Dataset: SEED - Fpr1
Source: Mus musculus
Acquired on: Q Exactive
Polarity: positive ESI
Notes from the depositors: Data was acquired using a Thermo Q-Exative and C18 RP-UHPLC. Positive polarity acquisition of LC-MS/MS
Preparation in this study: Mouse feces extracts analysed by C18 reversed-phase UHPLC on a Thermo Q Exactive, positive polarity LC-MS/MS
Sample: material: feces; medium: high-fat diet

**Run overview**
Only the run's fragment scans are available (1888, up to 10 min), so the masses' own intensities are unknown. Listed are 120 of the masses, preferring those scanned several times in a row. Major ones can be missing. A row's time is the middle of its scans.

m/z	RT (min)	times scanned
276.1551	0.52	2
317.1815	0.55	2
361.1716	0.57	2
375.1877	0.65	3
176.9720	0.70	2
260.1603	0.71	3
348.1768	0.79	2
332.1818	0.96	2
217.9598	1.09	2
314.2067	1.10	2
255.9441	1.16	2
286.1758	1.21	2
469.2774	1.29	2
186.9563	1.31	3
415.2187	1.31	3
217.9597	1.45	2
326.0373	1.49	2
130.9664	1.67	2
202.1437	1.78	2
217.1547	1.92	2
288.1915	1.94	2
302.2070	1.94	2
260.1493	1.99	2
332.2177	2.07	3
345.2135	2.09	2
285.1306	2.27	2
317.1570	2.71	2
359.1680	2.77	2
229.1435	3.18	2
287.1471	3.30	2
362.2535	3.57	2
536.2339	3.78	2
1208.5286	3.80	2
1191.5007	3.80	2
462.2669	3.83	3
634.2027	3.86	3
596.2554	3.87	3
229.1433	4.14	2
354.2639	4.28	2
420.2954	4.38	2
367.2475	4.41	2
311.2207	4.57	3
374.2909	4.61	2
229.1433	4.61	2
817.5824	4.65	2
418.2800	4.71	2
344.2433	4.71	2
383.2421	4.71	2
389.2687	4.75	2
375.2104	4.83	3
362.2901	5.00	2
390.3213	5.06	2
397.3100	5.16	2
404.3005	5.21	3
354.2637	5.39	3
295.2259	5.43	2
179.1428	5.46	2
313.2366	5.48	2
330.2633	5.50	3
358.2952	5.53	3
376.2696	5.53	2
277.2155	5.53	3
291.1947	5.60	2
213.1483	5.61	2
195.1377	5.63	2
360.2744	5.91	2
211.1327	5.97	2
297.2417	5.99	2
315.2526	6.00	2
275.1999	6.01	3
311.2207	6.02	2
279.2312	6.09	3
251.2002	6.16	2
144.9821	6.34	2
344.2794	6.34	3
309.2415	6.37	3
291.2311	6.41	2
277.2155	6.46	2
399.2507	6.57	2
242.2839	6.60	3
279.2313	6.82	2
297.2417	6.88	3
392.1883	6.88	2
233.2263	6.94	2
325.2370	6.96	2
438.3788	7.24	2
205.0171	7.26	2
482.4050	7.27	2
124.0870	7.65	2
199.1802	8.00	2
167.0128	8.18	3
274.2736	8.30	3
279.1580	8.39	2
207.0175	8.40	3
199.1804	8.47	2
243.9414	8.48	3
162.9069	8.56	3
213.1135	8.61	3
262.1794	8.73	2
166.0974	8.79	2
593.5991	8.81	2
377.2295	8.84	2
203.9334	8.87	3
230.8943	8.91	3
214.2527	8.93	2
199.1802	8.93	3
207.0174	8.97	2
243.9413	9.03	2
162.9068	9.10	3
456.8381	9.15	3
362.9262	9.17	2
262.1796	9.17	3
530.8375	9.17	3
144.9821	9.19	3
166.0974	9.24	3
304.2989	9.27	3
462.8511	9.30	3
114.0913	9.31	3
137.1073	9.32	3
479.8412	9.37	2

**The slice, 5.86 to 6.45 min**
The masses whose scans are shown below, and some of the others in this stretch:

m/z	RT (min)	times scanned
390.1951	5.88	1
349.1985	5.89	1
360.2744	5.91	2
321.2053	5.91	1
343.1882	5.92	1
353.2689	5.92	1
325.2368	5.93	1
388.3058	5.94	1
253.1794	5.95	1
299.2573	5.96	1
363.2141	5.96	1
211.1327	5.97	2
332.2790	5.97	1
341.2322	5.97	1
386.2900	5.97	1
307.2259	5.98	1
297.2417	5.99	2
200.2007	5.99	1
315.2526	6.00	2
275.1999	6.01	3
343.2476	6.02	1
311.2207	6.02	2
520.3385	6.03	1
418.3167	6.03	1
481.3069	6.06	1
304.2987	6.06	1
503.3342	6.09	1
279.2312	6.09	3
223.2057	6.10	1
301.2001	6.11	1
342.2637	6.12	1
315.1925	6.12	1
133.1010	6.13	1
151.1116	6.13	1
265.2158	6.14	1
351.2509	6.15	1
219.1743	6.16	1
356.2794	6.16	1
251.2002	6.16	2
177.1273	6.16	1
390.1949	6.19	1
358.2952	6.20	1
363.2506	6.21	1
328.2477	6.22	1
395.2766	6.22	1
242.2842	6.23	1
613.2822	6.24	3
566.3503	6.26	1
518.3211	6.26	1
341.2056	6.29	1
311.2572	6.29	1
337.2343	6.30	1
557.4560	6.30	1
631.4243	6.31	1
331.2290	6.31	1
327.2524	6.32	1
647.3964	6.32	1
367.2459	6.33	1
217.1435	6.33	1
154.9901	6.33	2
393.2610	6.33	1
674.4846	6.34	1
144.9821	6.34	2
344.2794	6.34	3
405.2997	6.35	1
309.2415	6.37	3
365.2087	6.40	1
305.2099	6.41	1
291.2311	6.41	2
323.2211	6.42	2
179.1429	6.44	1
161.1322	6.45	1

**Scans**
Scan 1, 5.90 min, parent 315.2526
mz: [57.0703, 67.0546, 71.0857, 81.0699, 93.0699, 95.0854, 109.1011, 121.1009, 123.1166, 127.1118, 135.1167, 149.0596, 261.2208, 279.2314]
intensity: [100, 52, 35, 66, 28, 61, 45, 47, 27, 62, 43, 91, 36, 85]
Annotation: A weak lead: FA 18:1;O2, C18H34O4, [M+H]+.
Annotated peaks:
  m/z 57.0703 C4H9+
  m/z 67.0546 C5H7+
  m/z 71.0857 C5H11+
  m/z 81.0699 C6H9+
  m/z 93.0699 C7H9+
  m/z 95.0854 C7H11+
  m/z 109.1011 C8H13+
  m/z 121.1009 C9H13+
  m/z 123.1166 C9H15+
  m/z 127.1118 C8H15O+
  m/z 135.1167 C10H15+
  m/z 261.2208 C18H29O+
  m/z 279.2314 C18H31O2+

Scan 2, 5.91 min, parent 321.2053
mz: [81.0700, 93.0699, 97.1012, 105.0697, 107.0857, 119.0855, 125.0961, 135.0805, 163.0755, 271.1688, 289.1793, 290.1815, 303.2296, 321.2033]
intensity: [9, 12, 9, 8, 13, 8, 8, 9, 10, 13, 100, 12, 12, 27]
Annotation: Ion C19H29O4+, likely [M+H]+ of C19H28O4; structure open.
Candidates for C19H28O4 [M+H]+, with the chance of each:
  CCC1=C(C=CC(=O)CCCCCCCC(=O)OC)CCC1=O 0.34
  none of these 0.66
Annotated peaks:
  m/z 81.0700 C6H9+
  m/z 93.0699 C7H9+
  m/z 97.1012 C7H13+
  m/z 105.0697 C8H9+
  m/z 107.0857 C8H11+
  m/z 119.0855 C9H11+
  m/z 125.0961 C8H13O+
  m/z 135.0805 C9H11O+
  m/z 163.0755 C10H11O2+
  m/z 271.1688 C18H23O2+
  m/z 289.1793 C18H25O3+
  m/z 321.2033 C19H29O4+ (precursor)

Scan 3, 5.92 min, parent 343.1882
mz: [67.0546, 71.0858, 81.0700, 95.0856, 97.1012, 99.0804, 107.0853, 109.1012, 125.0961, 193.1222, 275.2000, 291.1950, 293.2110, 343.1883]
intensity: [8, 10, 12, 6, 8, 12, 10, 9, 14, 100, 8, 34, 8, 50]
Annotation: Appears at about the same time as scan 2, and together they fit one molecule, C19H28O4, as [M+H]+ there and [M+Na]+ here. From this scan alone: Low-mass fragments fit 109.1012 C8H13+, 107.0853 C8H11+, 97.1012 C7H13+, 95.0856 C7H11+, 81.0700 C6H9+, 71.0858 C5H11+, 67.0546 C5H7+. Candidate ion formulas, none certain: C21H27O4+, score 0.34. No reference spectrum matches.

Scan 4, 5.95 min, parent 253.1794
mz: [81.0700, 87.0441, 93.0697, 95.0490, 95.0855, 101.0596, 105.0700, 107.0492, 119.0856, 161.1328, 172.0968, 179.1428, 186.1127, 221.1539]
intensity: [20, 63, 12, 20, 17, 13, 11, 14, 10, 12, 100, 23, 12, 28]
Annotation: Ion C15H25O3+, likely [M+H]+ of C15H24O3; structure open.
Annotated peaks:
  m/z 81.0700 C6H9+
  m/z 87.0441 C4H7O2+
  m/z 93.0697 C7H9+
  m/z 95.0490 C6H7O+
  m/z 95.0855 C7H11+
  m/z 101.0596 C5H9O2+
  m/z 105.0700 C8H9+
  m/z 107.0492 C7H7O+
  m/z 119.0856 C9H11+
  m/z 161.1328 C12H17+
  m/z 179.1428 C12H19O+
  m/z 221.1539 C14H21O2+

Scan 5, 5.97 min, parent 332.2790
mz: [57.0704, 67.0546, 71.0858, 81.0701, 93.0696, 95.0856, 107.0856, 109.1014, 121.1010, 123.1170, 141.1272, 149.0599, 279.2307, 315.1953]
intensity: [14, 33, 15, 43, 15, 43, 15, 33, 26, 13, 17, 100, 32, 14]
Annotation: Elutes with scan 1, and together they fit one molecule, C18H34O4, as [M+H]+ there and [M+NH4]+ here. The ion is then C18H38NO4+.
Annotated peaks:
  m/z 57.0704 C4H9+
  m/z 67.0546 C5H7+
  m/z 71.0858 C5H11+
  m/z 81.0701 C6H9+
  m/z 93.0696 C7H9+
  m/z 95.0856 C7H11+
  m/z 107.0856 C8H11+
  m/z 109.1014 C8H13+
  m/z 121.1010 C9H13+
  m/z 123.1170 C9H15+
  m/z 141.1272 C9H17O+
  m/z 279.2307 C18H31O2+

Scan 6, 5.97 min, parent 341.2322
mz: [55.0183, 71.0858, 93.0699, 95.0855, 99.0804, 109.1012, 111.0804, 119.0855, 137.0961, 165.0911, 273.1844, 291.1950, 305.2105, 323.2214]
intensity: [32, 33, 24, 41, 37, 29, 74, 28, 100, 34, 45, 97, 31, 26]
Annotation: Ion formula C19H33O5+; adduct and structure open.
Annotated peaks:
  m/z 55.0183 C3H3O+
  m/z 71.0858 C5H11+
  m/z 93.0699 C7H9+
  m/z 95.0855 C7H11+
  m/z 99.0804 C6H11O+
  m/z 109.1012 C8H13+
  m/z 111.0804 C7H11O+
  m/z 119.0855 C9H11+
  m/z 137.0961 C9H13O+
  m/z 165.0911 C10H13O2+
  m/z 273.1844 C18H25O2+
  m/z 291.1950 C18H27O3+
  m/z 305.2105 C19H29O3+
  m/z 323.2214 C19H31O4+

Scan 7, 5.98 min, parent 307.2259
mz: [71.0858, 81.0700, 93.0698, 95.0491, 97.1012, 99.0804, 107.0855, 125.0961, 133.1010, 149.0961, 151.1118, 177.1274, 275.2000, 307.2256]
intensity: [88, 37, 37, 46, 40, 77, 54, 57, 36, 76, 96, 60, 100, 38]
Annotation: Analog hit: FA 18:3;O2 | [M+H-H2O]+ | delta +14.0157 | +CH2. Ion formula C19H31O3+. Reads as one more CH2 (methylated form or homolog). The link is tentative.
Annotated peaks:
  m/z 71.0858 C5H11+
  m/z 81.0700 C6H9+
  m/z 93.0698 C7H9+
  m/z 95.0491 C6H7O+
  m/z 97.1012 C7H13+
  m/z 99.0804 C6H11O+
  m/z 107.0855 C8H11+
  m/z 125.0961 C8H13O+
  m/z 133.1010 C10H13+
  m/z 149.0961 C10H13O+
  m/z 151.1118 C10H15O+
  m/z 177.1274 C12H17O+
  m/z 275.2000 C18H27O2+
  m/z 307.2256 C19H31O3+ (precursor)

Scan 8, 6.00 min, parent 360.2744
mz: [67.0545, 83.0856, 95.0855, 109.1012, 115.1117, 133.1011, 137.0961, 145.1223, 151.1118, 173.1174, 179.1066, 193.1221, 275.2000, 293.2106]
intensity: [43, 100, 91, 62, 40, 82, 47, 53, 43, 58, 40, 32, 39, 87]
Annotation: Ion C19H38NO5+, likely [M+NH4]+ of C19H34O5; structure open.
Annotated peaks:
  m/z 67.0545 C5H7+
  m/z 83.0856 C6H11+
  m/z 95.0855 C7H11+
  m/z 109.1012 C8H13+
  m/z 115.1117 C7H15O+
  m/z 133.1011 C10H13+
  m/z 137.0961 C9H13O+
  m/z 145.1223 C8H17O2+
  m/z 151.1118 C10H15O+
  m/z 173.1174 C9H17O3+
  m/z 179.1066 C11H15O2+
  m/z 193.1221 C12H17O2+
  m/z 275.2000 C18H27O2+
  m/z 293.2106 C18H29O3+

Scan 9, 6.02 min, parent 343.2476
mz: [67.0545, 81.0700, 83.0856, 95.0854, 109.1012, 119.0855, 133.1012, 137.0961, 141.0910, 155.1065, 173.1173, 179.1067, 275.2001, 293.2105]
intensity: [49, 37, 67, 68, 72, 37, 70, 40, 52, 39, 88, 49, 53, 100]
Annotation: Ion formula C19H35O5+; adduct and structure open. This ion alone may not settle the call.
Annotated peaks:
  m/z 67.0545 C5H7+
  m/z 81.0700 C6H9+
  m/z 83.0856 C6H11+
  m/z 95.0854 C7H11+
  m/z 109.1012 C8H13+
  m/z 119.0855 C9H11+
  m/z 133.1012 C10H13+
  m/z 137.0961 C9H13O+
  m/z 141.0910 C8H13O2+
  m/z 155.1065 C9H15O2+
  m/z 173.1173 C9H17O3+
  m/z 179.1067 C11H15O2+
  m/z 275.2001 C18H27O2+
  m/z 293.2105 C18H29O3+

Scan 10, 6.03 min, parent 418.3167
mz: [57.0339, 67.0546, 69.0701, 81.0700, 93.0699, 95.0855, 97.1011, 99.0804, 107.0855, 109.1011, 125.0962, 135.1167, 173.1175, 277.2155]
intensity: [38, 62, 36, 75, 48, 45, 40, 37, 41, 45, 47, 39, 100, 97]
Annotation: Candidate ion formulas, none certain: C22H44NO6+, score 0.75. If C22H44NO6+: fragment formulas: 173.1175 C9H17O3+, 135.1167 C10H15+, 125.0962 C8H13O+, 109.1011 C8H13+, 107.0855 C8H11+, 99.0804 C6H11O+, 97.1011 C7H13+, 95.0855 C7H11+, 93.0699 C7H9+, 81.0700 C6H9+, 69.0701 C5H9+, 67.0546 C5H7+, 57.0339 C3H5O+. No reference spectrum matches.

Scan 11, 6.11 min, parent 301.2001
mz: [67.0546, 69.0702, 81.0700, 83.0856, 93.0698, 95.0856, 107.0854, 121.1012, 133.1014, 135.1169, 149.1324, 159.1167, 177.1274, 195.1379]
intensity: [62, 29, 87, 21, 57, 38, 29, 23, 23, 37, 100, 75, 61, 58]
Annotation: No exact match. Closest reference: Dodecanedioic acid, O=C(O)CCCCCCCCCCC(=O)O ([M+H-H2O]+ 213.1485), shifted by +88.0524 (+C4H8O2). That gives C16H29O5+. The scaffold is a hypothesis.
Annotated peaks:
  m/z 67.0546 C5H7+
  m/z 69.0702 C5H9+
  m/z 81.0700 C6H9+
  m/z 83.0856 C6H11+
  m/z 93.0698 C7H9+
  m/z 95.0856 C7H11+
  m/z 107.0854 C8H11+
  m/z 121.1012 C9H13+
  m/z 133.1014 C10H13+
  m/z 135.1169 C10H15+
  m/z 149.1324 C11H17+
  m/z 159.1167 C12H15+
  m/z 195.1379 C12H19O2+

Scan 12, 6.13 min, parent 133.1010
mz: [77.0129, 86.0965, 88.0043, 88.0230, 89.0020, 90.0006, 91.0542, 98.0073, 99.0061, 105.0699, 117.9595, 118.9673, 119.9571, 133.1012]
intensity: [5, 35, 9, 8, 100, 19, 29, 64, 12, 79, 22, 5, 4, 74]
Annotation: Neutral losses: C2H4 to 105.0699, C3H6 to 91.0542. Low-mass fragments fit 105.0699 C8H9+, 91.0542 C7H7+. Formula: undetermined. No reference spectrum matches.

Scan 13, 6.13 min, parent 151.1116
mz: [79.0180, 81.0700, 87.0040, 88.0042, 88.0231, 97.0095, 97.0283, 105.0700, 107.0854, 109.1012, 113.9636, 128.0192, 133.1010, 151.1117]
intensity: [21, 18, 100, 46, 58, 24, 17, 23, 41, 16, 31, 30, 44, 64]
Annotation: Ion formula probably C10H15O+. Some main peaks are unassigned, so the spectrum may be mixed.

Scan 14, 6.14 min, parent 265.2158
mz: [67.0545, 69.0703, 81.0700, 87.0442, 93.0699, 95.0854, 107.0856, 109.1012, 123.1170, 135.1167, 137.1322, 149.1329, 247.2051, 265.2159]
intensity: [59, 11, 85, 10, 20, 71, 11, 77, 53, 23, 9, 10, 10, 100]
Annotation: Ion formula C17H29O2+; adduct and structure open. Likely class: Fatty Acyls.
Annotated peaks:
  m/z 67.0545 C5H7+
  m/z 69.0703 C5H9+
  m/z 81.0700 C6H9+
  m/z 87.0442 C4H7O2+
  m/z 93.0699 C7H9+
  m/z 95.0854 C7H11+
  m/z 107.0856 C8H11+
  m/z 109.1012 C8H13+
  m/z 123.1170 C9H15+
  m/z 135.1167 C10H15+
  m/z 137.1322 C10H17+
  m/z 149.1329 C11H17+
  m/z 247.2051 C17H27O+
  m/z 265.2159 C17H29O2+ (precursor)

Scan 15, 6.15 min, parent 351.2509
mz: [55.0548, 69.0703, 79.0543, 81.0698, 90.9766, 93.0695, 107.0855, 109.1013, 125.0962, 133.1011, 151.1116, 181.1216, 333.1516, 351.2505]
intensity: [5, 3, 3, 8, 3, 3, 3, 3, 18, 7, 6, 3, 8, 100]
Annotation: Low-mass fragments fit 133.1011 C10H13+, 125.0962 C8H13O+, 109.1013 C8H13+, 107.0855 C8H11+, 93.0695 C7H9+, 81.0698 C6H9+, 79.0543 C6H7+, 69.0703 C5H9+, 55.0548 C4H7+. Formula: undetermined. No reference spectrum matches.

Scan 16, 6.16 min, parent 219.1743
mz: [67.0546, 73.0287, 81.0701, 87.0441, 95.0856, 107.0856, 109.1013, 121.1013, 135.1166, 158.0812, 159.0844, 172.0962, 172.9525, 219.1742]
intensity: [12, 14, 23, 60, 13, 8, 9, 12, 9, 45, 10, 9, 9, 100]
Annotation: Ion formula C15H23O+; adduct and structure open.

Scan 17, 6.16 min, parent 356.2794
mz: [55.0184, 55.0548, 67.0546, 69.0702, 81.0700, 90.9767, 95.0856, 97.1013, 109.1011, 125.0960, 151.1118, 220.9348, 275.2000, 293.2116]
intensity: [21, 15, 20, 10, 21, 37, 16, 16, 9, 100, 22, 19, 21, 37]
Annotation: Ion C20H38NO4+, likely [M+NH4]+ of C20H34O4; structure open.
Annotated peaks:
  m/z 55.0184 C3H3O+
  m/z 55.0548 C4H7+
  m/z 67.0546 C5H7+
  m/z 69.0702 C5H9+
  m/z 81.0700 C6H9+
  m/z 95.0856 C7H11+
  m/z 97.1013 C7H13+
  m/z 109.1011 C8H13+
  m/z 125.0960 C8H13O+
  m/z 151.1118 C10H15O+
  m/z 275.2000 C18H27O2+
  m/z 293.2116 C18H29O3+

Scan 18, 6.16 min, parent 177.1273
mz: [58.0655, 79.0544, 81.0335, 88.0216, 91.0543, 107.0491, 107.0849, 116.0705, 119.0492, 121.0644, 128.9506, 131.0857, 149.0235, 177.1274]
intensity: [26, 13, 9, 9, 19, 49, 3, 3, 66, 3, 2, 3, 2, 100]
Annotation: Ion C12H17O+, likely [M+H]+ of C12H16O; structure open.
Annotated peaks:
  m/z 79.0544 C6H7+
  m/z 81.0335 C5H5O+
  m/z 91.0543 C7H7+
  m/z 107.0491 C7H7O+
  m/z 107.0849 C8H11+
  m/z 119.0492 C8H7O+
  m/z 121.0644 C8H9O+
  m/z 131.0857 C10H11+
  m/z 177.1274 C12H17O+ (precursor)

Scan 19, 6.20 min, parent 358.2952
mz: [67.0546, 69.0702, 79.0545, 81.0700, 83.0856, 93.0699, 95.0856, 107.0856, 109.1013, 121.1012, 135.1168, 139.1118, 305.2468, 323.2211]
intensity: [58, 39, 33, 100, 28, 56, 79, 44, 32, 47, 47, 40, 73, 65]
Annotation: Ion C20H40NO4+, likely [M+NH4]+ of C20H36O4; structure open.
Annotated peaks:
  m/z 67.0546 C5H7+
  m/z 69.0702 C5H9+
  m/z 79.0545 C6H7+
  m/z 81.0700 C6H9+
  m/z 83.0856 C6H11+
  m/z 93.0699 C7H9+
  m/z 95.0856 C7H11+
  m/z 107.0856 C8H11+
  m/z 109.1013 C8H13+
  m/z 121.1012 C9H13+
  m/z 135.1168 C10H15+
  m/z 139.1118 C9H15O+
  m/z 305.2468 C20H33O2+

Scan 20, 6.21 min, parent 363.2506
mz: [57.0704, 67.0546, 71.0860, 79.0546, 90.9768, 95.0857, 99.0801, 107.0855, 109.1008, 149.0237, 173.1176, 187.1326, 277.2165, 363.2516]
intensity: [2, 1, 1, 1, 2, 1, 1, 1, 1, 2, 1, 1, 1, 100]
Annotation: Comes out with scan 19, and together they fit one molecule, C20H36O4, as [M+NH4]+ there and [M+Na]+ here. So this ion is probably C20H36NaO4+.
Candidates for C20H36O4 [M+Na]+, with the chance of each:
  methyl 11-methoxy-11-(3-pentyloxiran-2-yl)undec-9-enoate, CCCCCC1OC1C(C=CCCCCCCCC(=O)OC)OC 0.08
  CCCCCC1OC1CC1OC1CCCCCCCC(=O)OCC 0.04
  none of these 0.88
Annotated peaks:
  m/z 57.0704 C4H9+
  m/z 67.0546 C5H7+
  m/z 71.0860 C5H11+
  m/z 79.0546 C6H7+
  m/z 95.0857 C7H11+
  m/z 99.0801 C6H11O+
  m/z 107.0855 C8H11+
  m/z 109.1008 C8H13+
  m/z 173.1176 C9H17O3+
  m/z 187.1326 C10H19O3+
  m/z 277.2165 C18H29O2+
  m/z 363.2516 C20H36NaO4+ (precursor)

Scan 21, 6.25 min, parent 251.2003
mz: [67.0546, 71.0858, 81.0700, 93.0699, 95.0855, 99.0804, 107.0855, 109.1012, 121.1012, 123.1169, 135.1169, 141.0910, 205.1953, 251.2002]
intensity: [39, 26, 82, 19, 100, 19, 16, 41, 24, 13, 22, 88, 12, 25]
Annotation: Ion formula C16H27O2+; adduct and structure open.
Annotated peaks:
  m/z 67.0546 C5H7+
  m/z 71.0858 C5H11+
  m/z 81.0700 C6H9+
  m/z 93.0699 C7H9+
  m/z 95.0855 C7H11+
  m/z 99.0804 C6H11O+
  m/z 107.0855 C8H11+
  m/z 109.1012 C8H13+
  m/z 121.1012 C9H13+
  m/z 123.1169 C9H15+
  m/z 135.1169 C10H15+
  m/z 141.0910 C8H13O2+
  m/z 205.1953 C15H25+
  m/z 251.2002 C16H27O2+ (precursor)

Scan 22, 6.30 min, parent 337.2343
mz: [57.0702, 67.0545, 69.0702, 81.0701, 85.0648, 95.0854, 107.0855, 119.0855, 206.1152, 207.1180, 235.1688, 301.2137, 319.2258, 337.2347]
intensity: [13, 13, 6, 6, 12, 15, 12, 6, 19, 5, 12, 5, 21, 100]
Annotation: Ion formula probably C18H34NaO4+.
Annotated peaks:
  m/z 57.0702 C4H9+
  m/z 67.0545 C5H7+
  m/z 69.0702 C5H9+
  m/z 81.0701 C6H9+
  m/z 85.0648 C5H9O+
  m/z 95.0854 C7H11+
  m/z 107.0855 C8H11+
  m/z 119.0855 C9H11+
  m/z 235.1688 C15H23O2+
  m/z 319.2258 C18H32NaO3+
  m/z 337.2347 C18H34NaO4+ (precursor)

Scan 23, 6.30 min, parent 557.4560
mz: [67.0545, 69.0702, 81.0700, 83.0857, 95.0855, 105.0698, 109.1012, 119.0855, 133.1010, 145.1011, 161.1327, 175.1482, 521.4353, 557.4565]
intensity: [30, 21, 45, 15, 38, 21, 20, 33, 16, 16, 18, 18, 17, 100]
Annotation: Ion formula C36H61O4+; adduct and structure open. Likely class: Fatty Acyls.
Annotated peaks:
  m/z 67.0545 C5H7+
  m/z 69.0702 C5H9+
  m/z 81.0700 C6H9+
  m/z 83.0857 C6H11+
  m/z 95.0855 C7H11+
  m/z 105.0698 C8H9+
  m/z 109.1012 C8H13+
  m/z 119.0855 C9H11+
  m/z 133.1010 C10H13+
  m/z 145.1011 C11H13+
  m/z 161.1327 C12H17+
  m/z 175.1482 C13H19+
  m/z 521.4353 C36H57O2+
  m/z 557.4565 C36H61O4+ (precursor)

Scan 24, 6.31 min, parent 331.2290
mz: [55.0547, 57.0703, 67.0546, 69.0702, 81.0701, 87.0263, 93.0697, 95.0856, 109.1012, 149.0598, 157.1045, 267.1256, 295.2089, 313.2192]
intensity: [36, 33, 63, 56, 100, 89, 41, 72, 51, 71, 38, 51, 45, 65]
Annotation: Ion formula probably C21H31O3+.
Annotated peaks:
  m/z 55.0547 C4H7+
  m/z 57.0703 C4H9+
  m/z 67.0546 C5H7+
  m/z 69.0702 C5H9+
  m/z 81.0701 C6H9+
  m/z 93.0697 C7H9+
  m/z 95.0856 C7H11+
  m/z 109.1012 C8H13+
  m/z 149.0598 C9H9O2+

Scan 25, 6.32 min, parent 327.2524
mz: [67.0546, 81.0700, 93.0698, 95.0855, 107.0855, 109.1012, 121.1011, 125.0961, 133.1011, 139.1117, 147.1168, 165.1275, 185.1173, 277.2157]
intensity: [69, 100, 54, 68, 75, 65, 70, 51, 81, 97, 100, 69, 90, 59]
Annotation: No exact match. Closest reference: FA 18:1;O2 ([M+H]+ 315.2530), shifted by +12.0000 (+C). Ion C19H35O4+, neutral C19H34O4. Treat the relationship as a lead only.
Annotated peaks:
  m/z 67.0546 C5H7+
  m/z 81.0700 C6H9+
  m/z 93.0698 C7H9+
  m/z 95.0855 C7H11+
  m/z 107.0855 C8H11+
  m/z 109.1012 C8H13+
  m/z 121.1011 C9H13+
  m/z 125.0961 C8H13O+
  m/z 133.1011 C10H13+
  m/z 139.1117 C9H15O+
  m/z 147.1168 C11H15+
  m/z 165.1275 C11H17O+

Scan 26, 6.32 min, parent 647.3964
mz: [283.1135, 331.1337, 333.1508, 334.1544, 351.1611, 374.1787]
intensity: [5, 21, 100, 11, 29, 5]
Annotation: Formula: undetermined. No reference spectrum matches.

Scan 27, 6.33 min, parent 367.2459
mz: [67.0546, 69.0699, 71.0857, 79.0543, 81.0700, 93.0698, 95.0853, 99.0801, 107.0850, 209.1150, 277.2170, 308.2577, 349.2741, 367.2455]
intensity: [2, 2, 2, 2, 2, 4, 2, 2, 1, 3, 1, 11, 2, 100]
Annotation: Low-mass fragments fit 107.0850 C8H11+, 95.0853 C7H11+, 93.0698 C7H9+, 81.0700 C6H9+, 79.0543 C6H7+, 71.0857 C5H11+, 69.0699 C5H9+, 67.0546 C5H7+. Formula: undetermined. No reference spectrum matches.

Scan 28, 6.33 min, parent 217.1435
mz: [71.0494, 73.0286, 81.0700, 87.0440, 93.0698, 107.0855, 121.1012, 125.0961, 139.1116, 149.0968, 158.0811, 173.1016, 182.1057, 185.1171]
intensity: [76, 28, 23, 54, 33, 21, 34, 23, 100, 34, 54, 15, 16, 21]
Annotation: Ion C11H21O4+, likely [M+H]+ of C11H20O4; structure open.
Annotated peaks:
  m/z 71.0494 C4H7O+
  m/z 73.0286 C3H5O2+
  m/z 81.0700 C6H9+
  m/z 87.0440 C4H7O2+
  m/z 93.0698 C7H9+
  m/z 107.0855 C8H11+
  m/z 121.1012 C9H13+
  m/z 125.0961 C8H13O+
  m/z 139.1116 C9H15O+
  m/z 149.0968 C10H13O+
  m/z 185.1171 C10H17O3+

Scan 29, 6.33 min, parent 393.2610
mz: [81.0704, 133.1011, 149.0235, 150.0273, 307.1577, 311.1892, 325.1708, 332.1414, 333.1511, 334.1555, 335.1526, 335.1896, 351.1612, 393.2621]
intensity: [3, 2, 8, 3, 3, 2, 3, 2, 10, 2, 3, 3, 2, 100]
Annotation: Low-mass fragments fit 133.1011 C10H13+, 81.0704 C6H9+. Formula: undetermined. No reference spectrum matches.

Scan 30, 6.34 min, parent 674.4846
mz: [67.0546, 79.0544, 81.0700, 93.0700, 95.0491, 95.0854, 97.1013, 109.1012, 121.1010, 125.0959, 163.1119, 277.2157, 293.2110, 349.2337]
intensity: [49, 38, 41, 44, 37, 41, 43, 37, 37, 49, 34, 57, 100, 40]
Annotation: Low-mass fragments fit 163.1119 C11H15O+, 121.1010 C9H13+, 109.1012 C8H13+, 97.1013 C7H13+, 95.0854 C7H11+, 93.0700 C7H9+, 81.0700 C6H9+, 79.0544 C6H7+, 67.0546 C5H7+. Candidate ion formulas, none certain: C36H68NO10+, score 0.45. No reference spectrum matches.

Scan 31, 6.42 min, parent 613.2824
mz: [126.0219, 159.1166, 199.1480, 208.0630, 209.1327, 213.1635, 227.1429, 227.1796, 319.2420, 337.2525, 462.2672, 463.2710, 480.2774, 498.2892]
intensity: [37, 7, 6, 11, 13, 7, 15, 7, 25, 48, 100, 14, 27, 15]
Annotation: Tentatively 3-Sulfocholyltaurine, CC(CCC(=O)NCCS(=O)(=O)O)C1CCC2C3C(O)CC4CC(OS(=O)(=O)O)CCC4(C)C3CC(O)C12C or a related isomer (C26H45NO10S2, [M+NH4]+). Likely class: Steroids and steroid derivatives.
Candidates for C26H45NO10S2 [M+NH4]+, with the chance of each:
  3-Sulfocholyltaurine, CC(CCC(=O)NCCS(=O)(=O)O)C1CCC2C3C(O)CC4CC(OS(=O)(=O)O)CCC4(C)C3CC(O)C12C 0.28
  CC(CCC(=O)NCCS(=O)(=O)O)C1CCC2C3C(OS(=O)(=O)O)CC4CC(O)CCC4(C)C3CC(O)C12C 0.14
  CC(CCC(=O)NCCS(=O)(=O)O)C1CCC2C3C(O)CC4CC(O)CCC4(C)C3CC(OS(=O)(=O)O)C12C (in silico) 0.03
  none of these 0.55
Annotated peaks:
  m/z 126.0219 C2H8NO3S+
  m/z 159.1166 C12H15+
  m/z 199.1480 C15H19+
  m/z 213.1635 C16H21+
  m/z 227.1429 C16H19O+
  m/z 227.1796 C17H23+
  m/z 462.2672 C22H40NO9+
  m/z 498.2892 C23H48NO6S2+

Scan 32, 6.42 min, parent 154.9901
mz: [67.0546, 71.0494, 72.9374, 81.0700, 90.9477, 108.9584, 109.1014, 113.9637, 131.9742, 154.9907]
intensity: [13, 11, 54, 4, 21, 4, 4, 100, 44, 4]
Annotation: Likely inorganic or metal-containing ion.

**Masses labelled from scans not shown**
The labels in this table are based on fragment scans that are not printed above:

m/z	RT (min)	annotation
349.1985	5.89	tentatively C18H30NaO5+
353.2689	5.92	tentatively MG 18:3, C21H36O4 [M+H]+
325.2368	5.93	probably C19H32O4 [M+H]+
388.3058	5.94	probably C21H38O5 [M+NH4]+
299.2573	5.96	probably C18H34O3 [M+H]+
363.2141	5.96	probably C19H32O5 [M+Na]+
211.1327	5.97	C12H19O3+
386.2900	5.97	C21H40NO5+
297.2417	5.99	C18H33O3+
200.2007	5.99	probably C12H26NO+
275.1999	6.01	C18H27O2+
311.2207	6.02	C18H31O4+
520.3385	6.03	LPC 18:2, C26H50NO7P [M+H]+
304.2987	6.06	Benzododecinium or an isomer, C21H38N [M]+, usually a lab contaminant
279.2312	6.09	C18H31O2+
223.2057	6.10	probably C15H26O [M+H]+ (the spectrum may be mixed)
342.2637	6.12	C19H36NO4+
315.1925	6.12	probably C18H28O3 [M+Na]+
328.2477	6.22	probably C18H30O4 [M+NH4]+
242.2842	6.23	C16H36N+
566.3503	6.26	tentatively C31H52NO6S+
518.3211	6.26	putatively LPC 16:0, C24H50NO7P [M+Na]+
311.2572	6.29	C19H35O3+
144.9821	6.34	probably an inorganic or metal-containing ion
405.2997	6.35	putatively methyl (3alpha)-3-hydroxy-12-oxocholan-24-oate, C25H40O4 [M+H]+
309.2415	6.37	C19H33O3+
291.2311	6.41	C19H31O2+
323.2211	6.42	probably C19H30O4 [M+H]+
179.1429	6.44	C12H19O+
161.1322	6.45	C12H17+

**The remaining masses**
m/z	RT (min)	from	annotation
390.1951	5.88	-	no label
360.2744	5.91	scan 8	probably C19H34O5 [M+NH4]+
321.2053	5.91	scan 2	probably C19H28O4 [M+H]+
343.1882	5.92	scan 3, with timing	probably [M+Na]+ of the molecule that gives 321.2053 (C19H28O4)
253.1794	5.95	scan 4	probably C15H24O3 [M+H]+
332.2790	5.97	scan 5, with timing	probably [M+NH4]+ of the molecule that gives 315.2526 (tentatively FA 18:1;O2)
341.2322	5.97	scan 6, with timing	probably [M+H]+ of the molecule that gives 363.2141 (C19H32O5)
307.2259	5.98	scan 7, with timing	probably [M+H-H2O]+ of the molecule that gives 325.2368 (C19H32O4)
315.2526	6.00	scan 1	tentatively FA 18:1;O2, C18H34O4 [M+H]+
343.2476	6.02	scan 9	probably C19H35O5+
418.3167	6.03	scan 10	no label
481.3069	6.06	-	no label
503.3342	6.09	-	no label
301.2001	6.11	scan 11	C16H29O5+
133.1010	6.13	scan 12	no label
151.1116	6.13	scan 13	tentatively C10H15O+ (the spectrum may be mixed)
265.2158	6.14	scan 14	C17H29O2+
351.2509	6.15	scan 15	no label
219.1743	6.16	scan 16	probably C15H23O+
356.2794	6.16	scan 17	probably C20H34O4 [M+NH4]+
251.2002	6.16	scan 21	C16H27O2+
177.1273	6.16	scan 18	probably C12H16O [M+H]+
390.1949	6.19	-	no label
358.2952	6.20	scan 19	probably C20H36O4 [M+NH4]+
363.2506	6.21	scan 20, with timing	probably [M+Na]+ of the molecule that gives 358.2952 (C20H36O4)
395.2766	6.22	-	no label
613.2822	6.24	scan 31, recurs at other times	tentatively 3-Sulfocholyltaurine or an isomer, C26H45NO10S2 [M+NH4]+ (perhaps background, or a peak's tail)
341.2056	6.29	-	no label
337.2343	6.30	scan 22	tentatively C18H34NaO4+
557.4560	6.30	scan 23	C36H61O4+
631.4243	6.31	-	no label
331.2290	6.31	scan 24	tentatively C21H31O3+
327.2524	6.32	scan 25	probably C19H34O4 [M+H]+
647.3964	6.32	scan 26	no label
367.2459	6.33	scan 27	no label
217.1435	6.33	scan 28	probably C11H20O4 [M+H]+
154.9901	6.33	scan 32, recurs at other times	probably an inorganic or metal-containing ion (perhaps background, or a peak's tail)
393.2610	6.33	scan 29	no label
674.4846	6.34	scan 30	no label
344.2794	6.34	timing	probably [M+NH4]+ of the molecule that gives 327.2524 (C19H34O4)
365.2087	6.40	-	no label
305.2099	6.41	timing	probably [M+H-H2O]+ of the molecule that gives 323.2211 (C19H30O4)

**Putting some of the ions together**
- At 5.91 min, 2 masses probably come from one molecule, C19H28O4: 321.2053 [M+H]+ and 343.1882 [M+Na]+.
- At 5.93 min, 2 masses probably come from one molecule, C19H32O4: 325.2368 [M+H]+ and 307.2259 [M+H-H2O]+.
- At 5.96 min, 2 masses probably come from one molecule, C19H32O5: 363.2141 [M+Na]+ and 341.2322 [M+H]+.
- At 6.00 min, 2 masses probably come from one molecule, tentatively FA 18:1;O2 (C18H34O4): 315.2526 [M+H]+ and 332.2790 [M+NH4]+.
- At 6.20 min, 2 masses probably come from one molecule, C20H36O4: 358.2952 [M+NH4]+ and 363.2506 [M+Na]+.
- At 6.32 min, 2 masses probably come from one molecule, C19H34O4: 327.2524 [M+H]+ and 344.2794 [M+NH4]+.
- At 6.42 min, 2 masses probably come from one molecule, C19H30O4: 323.2211 [M+H]+ and 305.2099 [M+H-H2O]+.